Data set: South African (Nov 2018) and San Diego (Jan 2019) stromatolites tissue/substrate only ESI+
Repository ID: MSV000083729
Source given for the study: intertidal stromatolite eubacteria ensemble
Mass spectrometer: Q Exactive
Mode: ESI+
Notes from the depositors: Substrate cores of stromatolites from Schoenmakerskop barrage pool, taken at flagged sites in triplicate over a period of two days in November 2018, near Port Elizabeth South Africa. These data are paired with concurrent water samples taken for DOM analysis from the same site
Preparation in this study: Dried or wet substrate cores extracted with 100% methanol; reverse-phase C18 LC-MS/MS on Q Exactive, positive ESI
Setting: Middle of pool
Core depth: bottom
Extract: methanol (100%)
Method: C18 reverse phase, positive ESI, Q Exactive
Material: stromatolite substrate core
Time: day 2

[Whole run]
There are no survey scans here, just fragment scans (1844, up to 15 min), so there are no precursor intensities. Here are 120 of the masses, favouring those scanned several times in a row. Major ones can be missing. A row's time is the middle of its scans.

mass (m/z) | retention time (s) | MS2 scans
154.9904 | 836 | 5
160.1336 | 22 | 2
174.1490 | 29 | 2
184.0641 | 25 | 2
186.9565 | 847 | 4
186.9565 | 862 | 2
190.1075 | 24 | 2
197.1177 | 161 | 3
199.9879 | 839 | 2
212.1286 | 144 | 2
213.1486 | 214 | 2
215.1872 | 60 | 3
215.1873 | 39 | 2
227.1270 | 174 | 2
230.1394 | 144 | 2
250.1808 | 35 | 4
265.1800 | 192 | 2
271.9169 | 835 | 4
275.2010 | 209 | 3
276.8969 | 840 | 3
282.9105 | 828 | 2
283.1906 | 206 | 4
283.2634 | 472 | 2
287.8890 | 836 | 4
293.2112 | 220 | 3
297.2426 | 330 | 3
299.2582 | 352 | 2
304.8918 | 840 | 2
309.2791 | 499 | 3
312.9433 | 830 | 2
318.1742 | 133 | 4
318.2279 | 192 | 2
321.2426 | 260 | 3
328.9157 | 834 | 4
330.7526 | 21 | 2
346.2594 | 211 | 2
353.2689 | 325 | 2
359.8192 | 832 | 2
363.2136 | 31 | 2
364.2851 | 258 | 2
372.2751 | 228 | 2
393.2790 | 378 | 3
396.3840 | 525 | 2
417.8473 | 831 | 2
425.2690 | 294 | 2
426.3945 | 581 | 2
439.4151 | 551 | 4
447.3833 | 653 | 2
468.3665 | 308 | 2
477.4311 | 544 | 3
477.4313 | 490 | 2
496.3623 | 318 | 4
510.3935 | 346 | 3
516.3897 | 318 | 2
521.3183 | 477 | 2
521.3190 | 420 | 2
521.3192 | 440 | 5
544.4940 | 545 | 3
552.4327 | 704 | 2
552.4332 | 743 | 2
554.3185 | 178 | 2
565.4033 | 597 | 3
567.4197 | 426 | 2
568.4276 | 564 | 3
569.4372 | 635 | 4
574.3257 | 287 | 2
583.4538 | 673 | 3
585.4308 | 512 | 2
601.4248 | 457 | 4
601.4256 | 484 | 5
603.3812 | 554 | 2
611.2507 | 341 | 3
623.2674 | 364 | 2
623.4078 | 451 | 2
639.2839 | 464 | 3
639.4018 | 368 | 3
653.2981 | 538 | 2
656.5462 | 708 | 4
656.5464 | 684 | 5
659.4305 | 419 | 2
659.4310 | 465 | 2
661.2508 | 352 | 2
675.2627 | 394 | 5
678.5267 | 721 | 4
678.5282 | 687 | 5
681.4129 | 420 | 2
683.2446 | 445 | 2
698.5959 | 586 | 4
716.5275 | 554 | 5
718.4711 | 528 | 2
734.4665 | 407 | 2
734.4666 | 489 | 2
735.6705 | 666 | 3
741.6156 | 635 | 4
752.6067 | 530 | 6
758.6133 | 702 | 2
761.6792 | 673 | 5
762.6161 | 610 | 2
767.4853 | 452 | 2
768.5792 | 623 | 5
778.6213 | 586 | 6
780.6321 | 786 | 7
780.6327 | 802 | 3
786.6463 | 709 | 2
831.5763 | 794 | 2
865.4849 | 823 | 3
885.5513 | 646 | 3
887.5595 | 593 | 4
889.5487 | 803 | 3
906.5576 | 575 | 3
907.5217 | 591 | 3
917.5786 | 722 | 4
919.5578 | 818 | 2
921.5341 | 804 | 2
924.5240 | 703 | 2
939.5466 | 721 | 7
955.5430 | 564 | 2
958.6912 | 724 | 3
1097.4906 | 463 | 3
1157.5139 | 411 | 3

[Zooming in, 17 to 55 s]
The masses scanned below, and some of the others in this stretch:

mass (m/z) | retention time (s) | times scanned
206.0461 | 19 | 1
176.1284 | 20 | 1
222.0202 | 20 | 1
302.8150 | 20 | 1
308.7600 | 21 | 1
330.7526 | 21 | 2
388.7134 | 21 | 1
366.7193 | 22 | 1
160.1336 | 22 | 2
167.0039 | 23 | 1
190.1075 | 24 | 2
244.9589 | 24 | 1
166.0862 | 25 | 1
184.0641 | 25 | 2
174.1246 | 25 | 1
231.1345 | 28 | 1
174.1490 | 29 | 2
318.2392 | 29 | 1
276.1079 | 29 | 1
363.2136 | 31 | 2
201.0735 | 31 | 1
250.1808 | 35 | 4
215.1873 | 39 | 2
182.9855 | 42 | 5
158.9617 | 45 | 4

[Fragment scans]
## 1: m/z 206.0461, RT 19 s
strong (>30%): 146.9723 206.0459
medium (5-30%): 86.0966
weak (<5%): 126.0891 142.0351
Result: Likely choline sulfate, C[N+](C)(C)CCOS(=O)(=O)[O-] (C5H13NO4S, [M+Na]+). Likely class: Organic sulfuric acids and derivatives.
Fragment ions:
86.0966: C5H12N+
126.0891: C5H13NNaO+ from *OCC[N+](C)(C)C
146.9723: C2H4NaO4S+ (loss of C3H9N)
206.0459: C5H13NNaO4S+ precursor
Possible structures for C5H13NO4S [M+Na]+ (probability):
choline sulfate, C[N+](C)(C)CCOS(=O)(=O)[O-]: 0.80
other: 0.20

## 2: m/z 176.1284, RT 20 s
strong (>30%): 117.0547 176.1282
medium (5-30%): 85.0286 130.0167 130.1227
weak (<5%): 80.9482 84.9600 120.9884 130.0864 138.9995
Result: Ion C8H18NO3+, likely [M]+ of C8H18NO3; structure open.
Fragment ions:
85.0286: C4H5O2+
117.0547: C5H9O3+ (loss of C3H9N)
130.0864: C6H12NO2+ (loss of C2H6O)
130.1227: C7H16NO+ (loss of CH2O2)
176.1282: C8H18NO3+ precursor
Possible structures for C8H18NO3 [M]+ (probability):
[(2R)-2-hydroxy-4-methoxy-4-oxobutyl]-trimethylazanium, COC(=O)CC(O)C[N+](C)(C)C: 0.49
other: 0.51

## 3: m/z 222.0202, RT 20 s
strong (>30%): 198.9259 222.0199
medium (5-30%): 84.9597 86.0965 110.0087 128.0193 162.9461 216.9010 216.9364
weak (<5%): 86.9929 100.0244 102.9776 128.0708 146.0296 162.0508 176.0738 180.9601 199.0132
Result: Appears at about the same time as scan 1, and the two masses fit one molecule, C5H13NO4S, as [M+Na]+ there and [M+K]+ here. The ion is then C5H13KNO4S+.

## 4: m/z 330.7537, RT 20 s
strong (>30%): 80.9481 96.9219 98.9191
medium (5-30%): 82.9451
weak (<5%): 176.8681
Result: Reads as inorganic or metal-containing ion.

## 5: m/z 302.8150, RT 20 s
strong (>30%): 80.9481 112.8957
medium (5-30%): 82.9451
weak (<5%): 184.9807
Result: Reads as inorganic or metal-containing ion.

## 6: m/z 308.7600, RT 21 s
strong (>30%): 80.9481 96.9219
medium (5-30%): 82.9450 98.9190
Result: Reads as inorganic or metal-containing ion.

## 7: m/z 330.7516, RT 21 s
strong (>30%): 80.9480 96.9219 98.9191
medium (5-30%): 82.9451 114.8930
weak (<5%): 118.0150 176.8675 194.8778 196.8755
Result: Reads as inorganic or metal-containing ion.

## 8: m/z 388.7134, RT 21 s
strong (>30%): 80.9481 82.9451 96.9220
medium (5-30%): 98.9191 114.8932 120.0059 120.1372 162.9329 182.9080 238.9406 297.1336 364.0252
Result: Reads as inorganic or metal-containing ion.

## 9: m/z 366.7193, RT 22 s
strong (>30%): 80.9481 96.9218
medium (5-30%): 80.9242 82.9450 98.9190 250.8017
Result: Reads as inorganic or metal-containing ion.

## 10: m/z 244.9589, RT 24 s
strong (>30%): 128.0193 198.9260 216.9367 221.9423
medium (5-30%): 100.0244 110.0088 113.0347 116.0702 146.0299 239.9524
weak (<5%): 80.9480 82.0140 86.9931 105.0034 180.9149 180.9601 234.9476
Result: Reads as inorganic or metal-containing ion.

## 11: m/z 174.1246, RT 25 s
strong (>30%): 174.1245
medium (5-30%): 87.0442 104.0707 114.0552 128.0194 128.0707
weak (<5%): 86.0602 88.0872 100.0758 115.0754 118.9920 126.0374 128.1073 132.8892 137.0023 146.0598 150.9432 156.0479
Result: Ion formula probably C7H16N3O2+. This spectrum alone may not be enough to confirm it.
Fragment ions:
86.0602: C4H8NO+ (loss of C3H8N2O)
87.0442: C4H7O2+ (loss of C3H9N3)
88.0872: C3H10N3+ (loss of C4H6O2)
100.0758: C5H10NO+ (loss of C2H6N2O)
104.0707: C4H10NO2+ (loss of C3H6N2)
114.0552: C5H8NO2+ (loss of C2H8N2)
115.0754: C6H11O2+ (loss of CH5N3)
128.0707: C6H10NO2+ (loss of CH6N2)
174.1245: C7H16N3O2+ precursor
Possible structures for C7H15N3O2 [M+H]+ (probability):
CN=C(NC)NCCCC(=O)O (in silico): 0.11
other: 0.89

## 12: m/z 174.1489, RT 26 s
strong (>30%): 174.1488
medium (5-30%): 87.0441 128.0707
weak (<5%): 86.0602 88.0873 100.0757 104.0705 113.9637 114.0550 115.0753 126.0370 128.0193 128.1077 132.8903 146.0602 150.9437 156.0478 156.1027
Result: Ion C9H20NO2+, likely [M+H]+ of C9H19NO2; structure open.

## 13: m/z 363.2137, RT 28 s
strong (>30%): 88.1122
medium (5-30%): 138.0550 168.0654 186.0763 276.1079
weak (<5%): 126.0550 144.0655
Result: Small ions: 88.1122 C5H14N+. Tentative formulas, best first: C16H31N2O7+, score 0.45.

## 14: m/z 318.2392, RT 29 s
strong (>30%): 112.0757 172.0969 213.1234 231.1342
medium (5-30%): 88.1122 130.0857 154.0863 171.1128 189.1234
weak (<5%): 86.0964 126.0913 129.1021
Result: Small ions: 112.0757 C6H10NO+, 88.1122 C5H14N+. Tentative formulas, best first: C15H32N3O4+, score 0.37.

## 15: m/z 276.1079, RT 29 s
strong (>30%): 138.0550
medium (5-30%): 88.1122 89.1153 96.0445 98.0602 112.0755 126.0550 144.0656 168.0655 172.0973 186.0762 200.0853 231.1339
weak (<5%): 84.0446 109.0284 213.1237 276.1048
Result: Likely N-Acetylmuramic Acid, CC(=O)NC1C(O)OC(CO)C(O)C1OC(C)C(=O)O (C11H19NO8, [M+H-H2O]+).
Fragment ions:
88.1122: C5H14N+
96.0445: C5H6NO+
98.0602: C5H8NO+
109.0284: C6H5O2+
112.0755: C6H10NO+
126.0550: C6H8NO2+
138.0550: C7H8NO2+
144.0656: C6H10NO3+
168.0655: C8H10NO3+
172.0973: C8H14NO3+
186.0762: C8H12NO4+ (loss of C3H6O3)
276.1048: C11H18NO7+ precursor
Possible structures (probability):
N-Acetylmuramic Acid, CC(=O)NC1C(O)OC(CO)C(O)C1OC(C)C(=O)O as [M+H-H2O]+: 0.74
CC(O)=NC1C2OCC(O2)C(O)C1OC(C)C(=O)O as [M+H]+: 0.13
other: 0.13

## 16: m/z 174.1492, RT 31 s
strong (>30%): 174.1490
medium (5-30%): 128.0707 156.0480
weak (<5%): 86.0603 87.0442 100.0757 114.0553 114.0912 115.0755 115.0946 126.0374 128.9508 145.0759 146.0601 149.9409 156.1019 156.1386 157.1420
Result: Ion C9H20NO2+, likely [M+H]+ of C9H19NO2; structure open.

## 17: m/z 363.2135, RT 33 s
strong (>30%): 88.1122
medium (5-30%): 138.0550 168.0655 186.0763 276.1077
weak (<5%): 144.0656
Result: Tentative formulas, best first: C16H31N2O7+, score 0.75. If C16H31N2O7+: fragment formulas: 276.1077 C11H18NO7+, 186.0763 C8H12NO4+, 168.0655 C8H10NO3+, 144.0656 C6H10NO3+, 138.0550 C7H8NO2+, 88.1122 C5H14N+.

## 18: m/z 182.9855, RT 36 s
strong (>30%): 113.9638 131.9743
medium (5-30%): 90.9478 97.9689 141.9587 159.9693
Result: Reads as inorganic or metal-containing ion.

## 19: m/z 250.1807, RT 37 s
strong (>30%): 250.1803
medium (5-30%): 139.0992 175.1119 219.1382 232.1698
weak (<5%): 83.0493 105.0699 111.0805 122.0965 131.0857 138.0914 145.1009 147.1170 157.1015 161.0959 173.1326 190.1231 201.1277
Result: Ion C15H24NO2+, likely [M+H]+ of C15H23NO2; structure open.
Fragment ions:
83.0493: C5H7O+
105.0699: C8H9+
111.0805: C7H11O+
122.0965: C8H12N+
131.0857: C10H11+
138.0914: C8H12NO+
145.1009: C11H13+
147.1170: C11H15+
157.1015: C12H13+
161.0959: C11H13O+ (loss of C4H11NO)
173.1326: C13H17+ (loss of C2H7NO2)
175.1119: C12H15O+ (loss of C3H9NO)
190.1231: C12H16NO+ (loss of C3H8O)
201.1277: C14H17O+
219.1382: C14H19O2+ (loss of CH5N)
232.1698: C15H22NO+ (loss of H2O)
250.1803: C15H24NO2+ precursor
Possible structures for C15H23NO2 [M+H]+ (probability):
CNC12CCCC(C1)C1=C(CC(C)(C)CC1=O)O2: 0.11
other: 0.89

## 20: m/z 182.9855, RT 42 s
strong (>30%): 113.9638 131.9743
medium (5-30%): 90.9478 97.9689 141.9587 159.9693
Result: Reads as inorganic or metal-containing ion.

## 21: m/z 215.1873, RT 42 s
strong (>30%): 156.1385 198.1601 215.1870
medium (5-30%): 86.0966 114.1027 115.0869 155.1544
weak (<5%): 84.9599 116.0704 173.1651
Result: Ion C10H23N4O+, likely [M+H]+ of C10H22N4O; structure open.
Fragment ions:
86.0966: C5H12N+
114.1027: C5H12N3+
115.0869: C5H11N2O+
155.1544: C9H19N2+ (loss of CH4N2O)
156.1385: C9H18NO+ (loss of CH5N3)
173.1651: C9H21N2O+ (loss of CH2N2)
198.1601: C10H20N3O+ (loss of NH3)
215.1870: C10H23N4O+ precursor
Possible structures for C10H22N4O [M+H]+ (probability):
CC(C)CC(=O)NCCCCNC(=N)N (in silico): 0.10
N-[4-(diaminomethylideneamino)butyl]pentanamide, CCCCC(=O)NCCCCNC(=N)N (in silico): 0.03
other: 0.87

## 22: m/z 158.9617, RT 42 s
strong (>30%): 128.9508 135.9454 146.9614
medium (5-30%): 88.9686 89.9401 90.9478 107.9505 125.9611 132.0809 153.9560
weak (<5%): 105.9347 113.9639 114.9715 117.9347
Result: Reads as salt cluster ion.

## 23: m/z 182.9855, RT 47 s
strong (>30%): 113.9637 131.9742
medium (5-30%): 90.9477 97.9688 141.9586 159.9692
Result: Reads as inorganic or metal-containing ion.

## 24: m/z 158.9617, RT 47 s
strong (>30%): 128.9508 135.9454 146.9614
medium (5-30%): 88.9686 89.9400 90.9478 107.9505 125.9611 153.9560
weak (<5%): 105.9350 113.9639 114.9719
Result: Reads as salt cluster ion.

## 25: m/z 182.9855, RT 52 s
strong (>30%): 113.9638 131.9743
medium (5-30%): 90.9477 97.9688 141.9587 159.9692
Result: Reads as inorganic or metal-containing ion.

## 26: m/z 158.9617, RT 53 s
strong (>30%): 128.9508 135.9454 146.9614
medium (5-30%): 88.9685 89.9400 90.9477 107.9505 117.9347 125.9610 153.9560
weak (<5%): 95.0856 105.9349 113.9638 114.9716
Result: Reads as salt cluster ion.

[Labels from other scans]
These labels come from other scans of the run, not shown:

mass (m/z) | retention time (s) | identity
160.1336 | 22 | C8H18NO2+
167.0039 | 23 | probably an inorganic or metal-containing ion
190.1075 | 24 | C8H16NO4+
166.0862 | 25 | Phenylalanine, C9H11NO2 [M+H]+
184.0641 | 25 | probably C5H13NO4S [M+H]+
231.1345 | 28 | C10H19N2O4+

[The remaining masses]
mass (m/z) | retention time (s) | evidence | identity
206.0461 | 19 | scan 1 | likely choline sulfate, C5H13NO4S [M+Na]+
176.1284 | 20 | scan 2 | probably C8H18NO3 [M]+
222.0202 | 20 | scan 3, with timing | probably [M+K]+ of the molecule that gives 206.0461 (likely choline sulfate)
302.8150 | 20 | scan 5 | probably an inorganic or metal-containing ion
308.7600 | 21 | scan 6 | probably an inorganic or metal-containing ion
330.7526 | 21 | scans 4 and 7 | probably an inorganic or metal-containing ion
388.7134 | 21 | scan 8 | probably an inorganic or metal-containing ion
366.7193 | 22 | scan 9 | probably an inorganic or metal-containing ion
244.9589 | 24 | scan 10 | probably an inorganic or metal-containing ion
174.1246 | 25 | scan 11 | tentatively C7H16N3O2+
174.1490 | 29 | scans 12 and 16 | probably C9H19NO2 [M+H]+
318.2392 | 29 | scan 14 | not assigned
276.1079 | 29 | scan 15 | likely N-Acetylmuramic Acid, C11H19NO8 [M+H-H2O]+
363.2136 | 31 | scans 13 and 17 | not assigned
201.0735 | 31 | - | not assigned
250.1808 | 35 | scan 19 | probably C15H23NO2 [M+H]+
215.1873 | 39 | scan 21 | probably C10H22N4O [M+H]+
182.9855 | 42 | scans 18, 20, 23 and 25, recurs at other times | probably an inorganic or metal-containing ion (perhaps background, or a peak's tail)
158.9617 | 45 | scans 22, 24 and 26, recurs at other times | probably a salt cluster ion (perhaps background, or a peak's tail)

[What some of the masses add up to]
- At 19 s, 2 masses probably come from one molecule, likely choline sulfate (C5H13NO4S): 206.0461 [M+Na]+ and 222.0202 [M+K]+.